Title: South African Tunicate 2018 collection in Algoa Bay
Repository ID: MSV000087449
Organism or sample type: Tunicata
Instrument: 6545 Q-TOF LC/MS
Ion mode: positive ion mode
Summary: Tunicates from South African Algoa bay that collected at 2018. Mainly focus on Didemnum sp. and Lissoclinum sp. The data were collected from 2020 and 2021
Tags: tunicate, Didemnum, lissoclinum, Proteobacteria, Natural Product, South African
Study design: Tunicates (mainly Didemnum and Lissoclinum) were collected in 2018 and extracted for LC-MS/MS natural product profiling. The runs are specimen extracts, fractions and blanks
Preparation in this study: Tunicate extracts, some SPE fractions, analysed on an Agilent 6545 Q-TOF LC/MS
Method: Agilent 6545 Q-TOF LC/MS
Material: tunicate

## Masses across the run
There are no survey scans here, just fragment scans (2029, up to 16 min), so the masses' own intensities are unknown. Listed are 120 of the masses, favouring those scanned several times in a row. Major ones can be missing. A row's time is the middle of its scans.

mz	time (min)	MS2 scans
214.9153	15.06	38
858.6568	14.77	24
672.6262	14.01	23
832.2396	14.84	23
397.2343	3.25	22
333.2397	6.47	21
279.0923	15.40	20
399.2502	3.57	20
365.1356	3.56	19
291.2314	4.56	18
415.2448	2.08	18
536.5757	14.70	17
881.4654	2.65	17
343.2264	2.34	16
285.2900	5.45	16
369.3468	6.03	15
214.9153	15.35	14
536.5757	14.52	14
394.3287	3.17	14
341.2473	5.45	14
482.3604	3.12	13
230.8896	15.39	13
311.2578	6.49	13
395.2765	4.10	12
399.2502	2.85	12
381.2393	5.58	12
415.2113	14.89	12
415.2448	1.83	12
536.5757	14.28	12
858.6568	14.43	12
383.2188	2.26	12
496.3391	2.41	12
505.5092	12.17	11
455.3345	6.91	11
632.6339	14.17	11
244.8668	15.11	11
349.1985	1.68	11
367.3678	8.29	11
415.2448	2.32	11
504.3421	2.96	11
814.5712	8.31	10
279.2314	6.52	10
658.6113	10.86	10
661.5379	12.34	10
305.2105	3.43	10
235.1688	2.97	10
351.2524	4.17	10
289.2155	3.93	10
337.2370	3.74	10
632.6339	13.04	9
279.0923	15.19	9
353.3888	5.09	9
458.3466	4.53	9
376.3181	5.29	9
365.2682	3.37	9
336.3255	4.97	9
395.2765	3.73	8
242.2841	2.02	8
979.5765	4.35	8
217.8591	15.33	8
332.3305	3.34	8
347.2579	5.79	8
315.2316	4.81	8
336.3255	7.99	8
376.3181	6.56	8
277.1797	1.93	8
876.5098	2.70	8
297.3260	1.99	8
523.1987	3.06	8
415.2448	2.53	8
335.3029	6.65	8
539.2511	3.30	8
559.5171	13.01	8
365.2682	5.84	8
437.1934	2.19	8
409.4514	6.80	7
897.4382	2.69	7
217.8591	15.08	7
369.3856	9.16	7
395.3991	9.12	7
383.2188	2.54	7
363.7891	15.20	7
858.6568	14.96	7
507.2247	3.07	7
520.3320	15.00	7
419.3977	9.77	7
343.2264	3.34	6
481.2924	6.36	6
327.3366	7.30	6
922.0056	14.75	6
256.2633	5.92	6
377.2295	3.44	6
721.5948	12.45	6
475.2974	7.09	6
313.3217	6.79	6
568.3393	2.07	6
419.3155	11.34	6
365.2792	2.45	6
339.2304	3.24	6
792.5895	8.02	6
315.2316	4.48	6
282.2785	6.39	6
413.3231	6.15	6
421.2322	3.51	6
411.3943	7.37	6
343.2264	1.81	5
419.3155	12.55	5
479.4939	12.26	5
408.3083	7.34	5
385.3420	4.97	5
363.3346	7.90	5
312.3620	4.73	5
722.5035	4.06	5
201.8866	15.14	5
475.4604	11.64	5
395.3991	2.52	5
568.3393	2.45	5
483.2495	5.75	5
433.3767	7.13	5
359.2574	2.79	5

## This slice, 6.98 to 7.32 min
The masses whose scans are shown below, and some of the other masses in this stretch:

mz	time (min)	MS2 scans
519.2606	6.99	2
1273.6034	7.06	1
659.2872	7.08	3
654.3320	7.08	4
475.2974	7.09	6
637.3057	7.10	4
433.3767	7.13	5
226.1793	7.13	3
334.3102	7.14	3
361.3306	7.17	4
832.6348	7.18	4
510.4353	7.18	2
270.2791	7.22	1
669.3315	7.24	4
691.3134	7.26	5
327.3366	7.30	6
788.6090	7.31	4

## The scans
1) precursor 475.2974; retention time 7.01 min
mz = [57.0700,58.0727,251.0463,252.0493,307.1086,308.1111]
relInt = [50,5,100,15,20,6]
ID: C28H44O4P+; most likely C28H43O4P as [M+H]+. No structure assigned. Confidence 0.97.
Chance of each structure for C28H43O4P [M+H]+:
bis(2,4-ditert-butylphenyl) hydrogen phosphate, CC(C)(C)c1ccc(OP(=O)(O)Oc2ccc(C(C)(C)C)cc2C(C)(C)C)c(C(C)(C)C)c1 0.40
CC(C)(C)CC(C)(C)c1ccc(OP(=O)(O)Oc2ccc(C(C)(C)CC(C)(C)C)cc2)cc1 0.12
bis(2,6-ditert-butylphenyl) hydrogen phosphate, CC(C)(C)c1cccc(C(C)(C)C)c1OP(=O)(O)Oc1c(C(C)(C)C)cccc1C(C)(C)C 0.06
bis(4-tert-butylphenyl) 2-ethylhexyl phosphate, CCCCC(CC)COP(=O)(Oc1ccc(C(C)(C)C)cc1)Oc1ccc(C(C)(C)C)cc1 0.04
bis(3,5-ditert-butylphenyl) hydrogen phosphate, CC(C)(C)c1cc(OP(=O)(O)Oc2cc(C(C)(C)C)cc(C(C)(C)C)c2)cc(C(C)(C)C)c1 0.03
something else 0.35
Peak formulas, by exact mass:
m/z 307.1086 C16H20O4P+
m/z 251.0463 C12H12O4P+
m/z 57.0700 C4H9+

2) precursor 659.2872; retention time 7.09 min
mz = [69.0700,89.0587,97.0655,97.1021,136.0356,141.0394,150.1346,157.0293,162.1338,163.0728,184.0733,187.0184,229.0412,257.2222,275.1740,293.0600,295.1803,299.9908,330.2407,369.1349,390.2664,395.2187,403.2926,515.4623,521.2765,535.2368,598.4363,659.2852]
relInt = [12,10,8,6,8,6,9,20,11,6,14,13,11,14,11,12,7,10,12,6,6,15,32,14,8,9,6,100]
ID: By mass alone: 89.0587 C4H9O2+, 69.0700 C5H9+. Often a marker: 89.0587 (polyethylene glycol unit); isomers are possible. No confident formula. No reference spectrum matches.

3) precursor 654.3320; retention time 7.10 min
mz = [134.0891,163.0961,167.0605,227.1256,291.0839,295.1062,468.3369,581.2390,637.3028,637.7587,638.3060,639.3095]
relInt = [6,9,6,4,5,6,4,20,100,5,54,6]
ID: C33H54NO8P2+; most likely C33H50O8P2 as [M+NH4]+. No structure assigned. This scan alone may not settle the call. Confidence 0.70.
Chance of each structure for C33H50O8P2 [M+NH4]+:
CC(C)(C)c1ccc(OP2(=O)OCC3(CO2)COP(=O)(Oc2ccc(C(C)(C)C)cc2C(C)(C)C)OC3)c(C(C)(C)C)c1 0.29
something else 0.71
Peak formulas, by exact mass:
m/z 637.3028 C33H51O8P2+ loss of NH3
m/z 581.2390 C29H43O8P2+ loss of C4H11N
m/z 295.1062 C8H25O7P2+
m/z 163.0961 C7H15O4+

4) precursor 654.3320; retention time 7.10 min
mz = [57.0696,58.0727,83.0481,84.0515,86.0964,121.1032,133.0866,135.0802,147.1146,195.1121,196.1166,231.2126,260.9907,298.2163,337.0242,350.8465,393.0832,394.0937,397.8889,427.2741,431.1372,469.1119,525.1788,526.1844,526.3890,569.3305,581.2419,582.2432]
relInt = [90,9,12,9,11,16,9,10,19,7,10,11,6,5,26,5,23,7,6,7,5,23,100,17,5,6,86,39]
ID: C33H54NO8P2+; most likely C33H50O8P2 as [M+NH4]+. No structure assigned. Confidence 0.72.
Chance of each structure for C33H50O8P2 [M+NH4]+:
CC(C)(C)c1ccc(OP2(=O)OCC3(CO2)COP(=O)(Oc2ccc(C(C)(C)C)cc2C(C)(C)C)OC3)c(C(C)(C)C)c1 0.46
something else 0.54
Peak formulas, by exact mass:
m/z 581.2419 C29H43O8P2+ loss of C4H11N
m/z 525.1788 C25H35O8P2+
m/z 431.1372 C19H29O7P2+
m/z 394.0937 C18H22NO5P2+
m/z 393.0832 C15H23O8P2+
m/z 298.2163 C20H28NO+
m/z 260.9907 C5H11O8P2+
m/z 196.1166 C7H18NO5+
m/z 135.0802 C9H11O+
m/z 83.0481 C5H7O+
m/z 57.0696 C4H9+

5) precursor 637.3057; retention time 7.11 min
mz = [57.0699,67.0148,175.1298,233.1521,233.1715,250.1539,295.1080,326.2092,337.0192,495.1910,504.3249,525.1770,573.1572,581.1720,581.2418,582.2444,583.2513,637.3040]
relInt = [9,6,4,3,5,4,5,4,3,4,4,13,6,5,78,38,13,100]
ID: Appears at about the same time as scan 3, and the two masses fit one molecule, C33H50O8P2, as [M+NH4]+ there and [M+H]+ here. From this scan alone: Losses from the precursor: C4H8 to 581.2418. By mass alone: 57.0699 C4H9+. No confident formula. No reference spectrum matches.

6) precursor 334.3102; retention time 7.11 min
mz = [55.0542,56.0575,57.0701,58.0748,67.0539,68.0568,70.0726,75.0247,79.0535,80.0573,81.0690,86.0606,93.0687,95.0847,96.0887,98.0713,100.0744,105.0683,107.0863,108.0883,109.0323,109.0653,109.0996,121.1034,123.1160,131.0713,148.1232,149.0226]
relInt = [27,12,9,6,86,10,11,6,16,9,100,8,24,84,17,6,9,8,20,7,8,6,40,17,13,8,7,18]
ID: Composition C22H40NO+; not identified further. Confidence 0.97.
Peak formulas, by exact mass:
m/z 123.1160 C9H15+
m/z 109.0653 C7H9O+
m/z 100.0744 C5H10NO+
m/z 95.0847 C7H11+
m/z 93.0687 C7H9+
m/z 86.0606 C4H8NO+
m/z 81.0690 C6H9+
m/z 79.0535 C6H7+
m/z 67.0539 C5H7+
m/z 57.0701 C4H9+
m/z 55.0542 C4H7+

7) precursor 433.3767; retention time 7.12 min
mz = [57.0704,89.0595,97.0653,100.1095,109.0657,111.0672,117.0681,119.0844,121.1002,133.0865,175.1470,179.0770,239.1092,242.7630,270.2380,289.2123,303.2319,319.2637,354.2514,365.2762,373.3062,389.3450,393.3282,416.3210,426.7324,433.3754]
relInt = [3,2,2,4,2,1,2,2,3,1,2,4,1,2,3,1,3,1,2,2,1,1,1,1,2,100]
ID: Composition C25H50N2NaO2+; not identified further. Another ion of the same compound would help confirm this.

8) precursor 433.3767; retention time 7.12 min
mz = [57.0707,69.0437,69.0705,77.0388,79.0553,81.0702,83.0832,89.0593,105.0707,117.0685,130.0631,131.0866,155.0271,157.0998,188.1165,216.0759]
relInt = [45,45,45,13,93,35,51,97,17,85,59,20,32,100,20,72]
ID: Best ion formula, uncertain: C25H50N2NaO2+. Another ion of the same compound would help confirm this. Confidence 0.90.
Peak formulas, by exact mass:
m/z 157.0998 C12H13+
m/z 117.0685 C9H9+
m/z 81.0702 C6H9+
m/z 77.0388 C6H5+
m/z 69.0705 C5H9+
m/z 69.0437 C3H5N2+
m/z 57.0707 C4H9+

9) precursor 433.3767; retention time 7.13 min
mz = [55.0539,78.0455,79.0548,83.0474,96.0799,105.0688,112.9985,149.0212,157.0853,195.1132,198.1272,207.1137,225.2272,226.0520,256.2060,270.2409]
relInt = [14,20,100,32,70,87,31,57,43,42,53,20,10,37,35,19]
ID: Best ion formula, uncertain: C25H50N2NaO2+. Another ion of the same compound would help confirm this. Confidence 0.85.
Peak formulas, by exact mass:
m/z 270.2409 C16H32NO2+
m/z 105.0688 C8H9+
m/z 96.0799 C6H10N+
m/z 79.0548 C6H7+
m/z 78.0455 C6H6+•
m/z 55.0539 C4H7+

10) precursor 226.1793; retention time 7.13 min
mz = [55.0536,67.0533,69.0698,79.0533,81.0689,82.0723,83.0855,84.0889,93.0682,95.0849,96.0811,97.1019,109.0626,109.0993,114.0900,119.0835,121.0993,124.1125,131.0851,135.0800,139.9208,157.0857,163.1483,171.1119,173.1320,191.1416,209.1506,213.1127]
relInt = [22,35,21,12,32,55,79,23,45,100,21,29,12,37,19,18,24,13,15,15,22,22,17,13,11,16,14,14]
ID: Composition C13H24NO2+; not identified further. Confidence 0.90.
Peak formulas, by exact mass:
m/z 191.1416 C13H19O+ loss of H2O + NH3
m/z 173.1320 C13H17+ loss of 2 H2O + NH3
m/z 163.1483 C12H19+ loss of CH5NO2
m/z 131.0851 C10H11+
m/z 95.0849 C7H11+
m/z 83.0855 C6H11+
m/z 81.0689 C6H9+
m/z 79.0533 C6H7+
m/z 69.0698 C5H9+
m/z 67.0533 C5H7+
m/z 55.0536 C4H7+

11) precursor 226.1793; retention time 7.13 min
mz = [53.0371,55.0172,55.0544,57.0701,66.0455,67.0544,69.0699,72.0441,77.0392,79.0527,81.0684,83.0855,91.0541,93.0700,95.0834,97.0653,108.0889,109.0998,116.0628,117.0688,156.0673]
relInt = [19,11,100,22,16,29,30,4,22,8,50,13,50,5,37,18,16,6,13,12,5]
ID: Composition C13H24NO2+; not identified further. Confidence 1.00.
Peak formulas, by exact mass:
m/z 117.0688 C9H9+
m/z 97.0653 C6H9O+
m/z 93.0700 C7H9+
m/z 91.0541 C7H7+
m/z 83.0855 C6H11+
m/z 77.0392 C6H5+
m/z 72.0441 C3H6NO+
m/z 69.0699 C5H9+
m/z 67.0544 C5H7+
m/z 57.0701 C4H9+
m/z 55.0544 C4H7+
m/z 55.0172 C3H3O+

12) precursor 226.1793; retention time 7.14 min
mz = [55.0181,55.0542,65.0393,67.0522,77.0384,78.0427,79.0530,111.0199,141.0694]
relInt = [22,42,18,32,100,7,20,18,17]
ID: Best ion formula, uncertain: C13H24NO2+. Confidence 0.57.
Peak formulas, by exact mass:
m/z 79.0530 C6H7+
m/z 77.0384 C6H5+
m/z 65.0393 C5H5+
m/z 55.0542 C4H7+
m/z 55.0181 C3H3O+

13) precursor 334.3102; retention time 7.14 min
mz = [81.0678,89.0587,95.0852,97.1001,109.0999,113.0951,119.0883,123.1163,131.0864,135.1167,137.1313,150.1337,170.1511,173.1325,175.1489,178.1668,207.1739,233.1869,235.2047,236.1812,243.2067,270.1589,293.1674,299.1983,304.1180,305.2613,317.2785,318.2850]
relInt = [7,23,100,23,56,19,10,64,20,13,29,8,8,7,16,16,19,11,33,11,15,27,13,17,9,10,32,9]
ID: Composition C22H40NO+; not identified further. Confidence 0.97.
Peak formulas, by exact mass:
m/z 235.2047 C16H27O+ loss of C6H13N
m/z 207.1739 C14H23O+
m/z 173.1325 C13H17+
m/z 137.1313 C10H17+
m/z 135.1167 C10H15+
m/z 123.1163 C9H15+
m/z 113.0951 C7H13O+
m/z 109.0999 C8H13+
m/z 97.1001 C7H13+
m/z 95.0852 C7H11+

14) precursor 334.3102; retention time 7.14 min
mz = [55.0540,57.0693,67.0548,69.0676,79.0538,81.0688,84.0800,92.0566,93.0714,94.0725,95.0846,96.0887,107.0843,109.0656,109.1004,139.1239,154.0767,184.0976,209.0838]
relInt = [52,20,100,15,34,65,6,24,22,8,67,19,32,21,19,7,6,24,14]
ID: Composition C22H40NO+; not identified further. Confidence 0.97.
Peak formulas, by exact mass:
m/z 109.1004 C8H13+
m/z 107.0843 C8H11+
m/z 95.0846 C7H11+
m/z 84.0800 C5H10N+
m/z 81.0688 C6H9+
m/z 79.0538 C6H7+
m/z 67.0548 C5H7+
m/z 57.0693 C4H9+
m/z 55.0540 C4H7+

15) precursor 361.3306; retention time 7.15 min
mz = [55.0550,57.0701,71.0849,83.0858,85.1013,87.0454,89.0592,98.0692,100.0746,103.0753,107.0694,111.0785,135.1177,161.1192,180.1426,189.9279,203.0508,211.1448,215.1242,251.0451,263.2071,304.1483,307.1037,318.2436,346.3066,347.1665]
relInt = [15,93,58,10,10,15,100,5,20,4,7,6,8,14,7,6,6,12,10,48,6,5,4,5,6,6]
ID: C21H45O4+; most likely C21H44O4 as [M+H]+. No structure assigned. Confidence 0.95.
Chance of each structure for C21H44O4 [M+H]+:
2-[2-(2-pentadecoxyethoxy)ethoxy]ethanol, CCCCCCCCCCCCCCCOCCOCCOCCO 0.45
2-methoxy-3-(12-pentoxydodecoxy)propan-1-ol, CCCCCOCCCCCCCCCCCCOCC(CO)OC 0.04
something else 0.51
Peak formulas, by exact mass:
m/z 107.0694 C4H11O3+
m/z 103.0753 C5H11O2+
m/z 85.1013 C6H13+
m/z 83.0858 C6H11+
m/z 71.0849 C5H11+
m/z 57.0701 C4H9+

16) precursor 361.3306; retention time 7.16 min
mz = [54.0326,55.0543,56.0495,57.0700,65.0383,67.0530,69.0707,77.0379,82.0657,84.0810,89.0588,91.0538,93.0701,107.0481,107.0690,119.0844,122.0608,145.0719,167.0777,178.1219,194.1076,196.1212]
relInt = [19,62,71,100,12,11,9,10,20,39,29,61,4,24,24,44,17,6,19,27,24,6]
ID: By mass alone: 119.0844 C9H11+, 107.0690 C4H11O3+, 91.0538 C7H7+, 89.0588 C4H9O2+, 84.0810 C5H10N+, 82.0657 C5H8N+, 77.0379 C6H5+, 65.0383 C5H5+, 57.0700 C4H9+, 56.0495 C3H6N+, 55.0543 C4H7+. Often a marker: 91.0538 (benzyl or tropylium), 89.0588 (polyethylene glycol unit), 84.0810 (lysine or pipecolate immonium); isomers are possible. No confident formula. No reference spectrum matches.

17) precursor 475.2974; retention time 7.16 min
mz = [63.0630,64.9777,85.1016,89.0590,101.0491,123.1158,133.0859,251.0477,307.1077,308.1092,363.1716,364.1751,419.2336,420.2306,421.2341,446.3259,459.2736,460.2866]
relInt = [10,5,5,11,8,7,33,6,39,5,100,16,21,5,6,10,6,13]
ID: C28H44O4P+; most likely C28H43O4P as [M+H]+. No structure assigned. Confidence 0.71.
Chance of each structure for C28H43O4P [M+H]+:
CC(C)(C)CC(C)(C)c1ccc(OP(=O)(O)Oc2ccc(C(C)(C)CC(C)(C)C)cc2)cc1 0.37
bis(2,4-ditert-butylphenyl) hydrogen phosphate, CC(C)(C)c1ccc(OP(=O)(O)Oc2ccc(C(C)(C)C)cc2C(C)(C)C)c(C(C)(C)C)c1 0.09
bis(4-octylphenyl) hydrogen phosphate, CCCCCCCCc1ccc(OP(=O)(O)Oc2ccc(CCCCCCCC)cc2)cc1 0.04
CC(C)(C)CC(C)(C)c1ccccc1OP(=O)(O)Oc1ccccc1C(C)(C)CC(C)(C)C 0.03
something else 0.47
Peak formulas, by exact mass:
m/z 419.2336 C24H36O4P+ loss of C4H8
m/z 363.1716 C20H28O4P+
m/z 307.1077 C16H20O4P+
m/z 123.1158 C9H15+
m/z 85.1016 C6H13+

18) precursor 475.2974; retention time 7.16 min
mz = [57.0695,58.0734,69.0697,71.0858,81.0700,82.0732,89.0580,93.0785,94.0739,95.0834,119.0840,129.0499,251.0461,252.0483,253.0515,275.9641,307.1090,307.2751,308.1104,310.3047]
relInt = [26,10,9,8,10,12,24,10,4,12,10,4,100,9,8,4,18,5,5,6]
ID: Best ion formula, uncertain: C28H44O4P+. Confidence 0.58.
Chance of each structure for C28H43O4P [M+H]+:
14-methylpentadecyl diphenyl phosphate, CC(C)CCCCCCCCCCCCCOP(=O)(Oc1ccccc1)Oc1ccccc1 0.08
CC(C)(C)CC(C)(C)c1ccc(OP(=O)(O)Oc2ccc(C(C)(C)CC(C)(C)C)cc2)cc1 0.07
bis(4-octylphenyl) hydrogen phosphate, CCCCCCCCc1ccc(OP(=O)(O)Oc2ccc(CCCCCCCC)cc2)cc1 0.03
2-hexyldecyl diphenyl phosphate, CCCCCCCCC(CCCCCC)COP(=O)(Oc1ccccc1)Oc1ccccc1 0.03
something else 0.79
Peak formulas, by exact mass:
m/z 307.1090 C16H20O4P+
m/z 251.0461 C12H12O4P+
m/z 81.0700 C6H9+
m/z 71.0858 C5H11+
m/z 69.0697 C5H9+
m/z 57.0695 C4H9+

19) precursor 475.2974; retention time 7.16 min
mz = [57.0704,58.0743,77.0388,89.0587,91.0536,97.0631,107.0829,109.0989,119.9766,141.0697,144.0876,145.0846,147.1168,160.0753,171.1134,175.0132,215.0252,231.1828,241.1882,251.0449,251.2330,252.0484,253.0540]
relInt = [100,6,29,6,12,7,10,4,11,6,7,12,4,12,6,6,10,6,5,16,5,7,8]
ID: Best ion formula, uncertain: C28H44O4P+. This scan alone may not settle the call. Confidence 0.75.
Chance of each structure for C28H43O4P [M+H]+:
CC(C)(C)CC(C)(C)c1ccc(OP(=O)(O)Oc2ccc(C(C)(C)CC(C)(C)C)cc2)cc1 0.28
bis(4-octylphenyl) hydrogen phosphate, CCCCCCCCc1ccc(OP(=O)(O)Oc2ccc(CCCCCCCC)cc2)cc1 0.08
bis(2,4-ditert-butylphenyl) hydrogen phosphate, CC(C)(C)c1ccc(OP(=O)(O)Oc2ccc(C(C)(C)C)cc2C(C)(C)C)c(C(C)(C)C)c1 0.04
something else 0.60
Peak formulas, by exact mass:
m/z 251.0449 C12H12O4P+
m/z 147.1168 C11H15+
m/z 141.0697 C11H9+
m/z 91.0536 C7H7+
m/z 77.0388 C6H5+
m/z 57.0704 C4H9+

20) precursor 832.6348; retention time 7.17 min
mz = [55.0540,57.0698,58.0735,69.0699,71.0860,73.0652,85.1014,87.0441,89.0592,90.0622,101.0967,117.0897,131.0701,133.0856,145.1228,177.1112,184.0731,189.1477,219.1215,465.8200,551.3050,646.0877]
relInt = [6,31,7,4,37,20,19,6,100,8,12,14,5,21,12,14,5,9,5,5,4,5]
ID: Tentatively CCCCCCCCCCCCCCCCOCCOCCOCCOCCOCCOCCOCCOCCOCCOCCOCCOCCOCCO or a related isomer (C42H86O14, [M+NH4]+). This scan alone may not settle the call. Confidence 0.62.
Peak formulas, by exact mass:
m/z 219.1215 C10H19O5+
m/z 189.1477 C10H21O3+
m/z 177.1112 C8H17O4+
m/z 133.0856 C6H13O3+
m/z 131.0701 C6H11O3+
m/z 117.0897 C6H13O2+
m/z 89.0592 C4H9O2+
m/z 87.0441 C4H7O2+
m/z 85.1014 C6H13+
m/z 73.0652 C4H9O+
m/z 71.0860 C5H11+
m/z 69.0699 C5H9+
m/z 57.0698 C4H9+
m/z 55.0540 C4H7+

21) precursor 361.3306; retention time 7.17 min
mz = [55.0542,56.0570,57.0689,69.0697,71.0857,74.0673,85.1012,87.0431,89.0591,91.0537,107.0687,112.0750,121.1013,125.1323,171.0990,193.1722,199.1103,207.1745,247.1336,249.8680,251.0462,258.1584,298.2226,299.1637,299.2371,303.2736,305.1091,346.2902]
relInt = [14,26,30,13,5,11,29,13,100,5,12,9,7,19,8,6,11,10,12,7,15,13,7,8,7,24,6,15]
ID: C21H45O4+; most likely C21H44O4 as [M+H]+. No structure assigned. Confidence 0.86.
Peak formulas, by exact mass:
m/z 125.1323 C9H17+
m/z 121.1013 C9H13+
m/z 91.0537 C7H7+
m/z 87.0431 C4H7O2+
m/z 85.1012 C6H13+
m/z 71.0857 C5H11+
m/z 69.0697 C5H9+
m/z 57.0689 C4H9+
m/z 55.0542 C4H7+

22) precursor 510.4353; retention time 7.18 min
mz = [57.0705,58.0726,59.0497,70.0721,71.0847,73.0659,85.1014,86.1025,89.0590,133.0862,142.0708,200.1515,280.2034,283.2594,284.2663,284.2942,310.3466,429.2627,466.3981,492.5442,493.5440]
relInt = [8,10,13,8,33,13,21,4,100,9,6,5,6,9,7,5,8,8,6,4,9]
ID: C27H60NO7+; most likely C27H56O7 as [M+NH4]+. No structure assigned. Confidence 0.74.
Chance of each structure for C27H56O7 [M+NH4]+:
CCCCCCCCCCCCCCCOCCOCCOCCOCCOCCOCCO 0.20
CCCCCCCCCCOCCOCCOCCOCCOCCOCCOCCCCC 0.08
CCCCCCCCOCCOCCOCCOCCOCCOCCOCCCCCCC 0.03
something else 0.69
Peak formulas, by exact mass:
m/z 85.1014 C6H13+
m/z 71.0847 C5H11+
m/z 59.0497 C3H7O+
m/z 57.0705 C4H9+

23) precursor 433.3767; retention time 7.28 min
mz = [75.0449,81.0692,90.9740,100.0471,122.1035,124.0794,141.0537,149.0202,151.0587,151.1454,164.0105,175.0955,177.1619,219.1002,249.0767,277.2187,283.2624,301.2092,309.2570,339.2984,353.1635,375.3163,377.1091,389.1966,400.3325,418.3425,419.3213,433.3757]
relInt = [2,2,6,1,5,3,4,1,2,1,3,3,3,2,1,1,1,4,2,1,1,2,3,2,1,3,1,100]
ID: Composition C25H50N2NaO2+; not identified further. Another ion of the same compound would help confirm this.

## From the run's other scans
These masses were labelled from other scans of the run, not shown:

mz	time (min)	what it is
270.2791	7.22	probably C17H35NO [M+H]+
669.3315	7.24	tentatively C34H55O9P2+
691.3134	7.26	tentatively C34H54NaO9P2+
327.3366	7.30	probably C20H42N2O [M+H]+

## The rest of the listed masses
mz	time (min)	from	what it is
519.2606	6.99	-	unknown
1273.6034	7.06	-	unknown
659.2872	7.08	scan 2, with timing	probably [M+Na]+ of the molecule that gives 654.3320 (C33H50O8P2)
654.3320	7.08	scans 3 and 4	probably C33H50O8P2 [M+NH4]+
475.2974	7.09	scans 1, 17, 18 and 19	probably C28H43O4P [M+H]+
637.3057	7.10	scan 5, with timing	probably [M+H]+ of the molecule that gives 654.3320 (C33H50O8P2)
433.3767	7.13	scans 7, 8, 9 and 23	probably C25H50N2NaO2+
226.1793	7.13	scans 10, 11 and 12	C13H24NO2+
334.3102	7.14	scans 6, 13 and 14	C22H40NO+
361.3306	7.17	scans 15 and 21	probably C21H44O4 [M+H]+
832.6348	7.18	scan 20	tentatively CCCCCCCCCCCCCCCCOCCOCCOCCOCCOCCOCCOCCOCCOCCOCCOCCOCCOCCO or an isomer, C42H86O14 [M+NH4]+, usually a lab contaminant
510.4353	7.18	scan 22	probably C27H56O7 [M+NH4]+
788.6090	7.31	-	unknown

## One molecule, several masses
- At 7.08 min, 3 masses probably come from one molecule, C33H50O8P2: 654.3320 [M+NH4]+, 637.3057 [M+H]+ and 659.2872 [M+Na]+.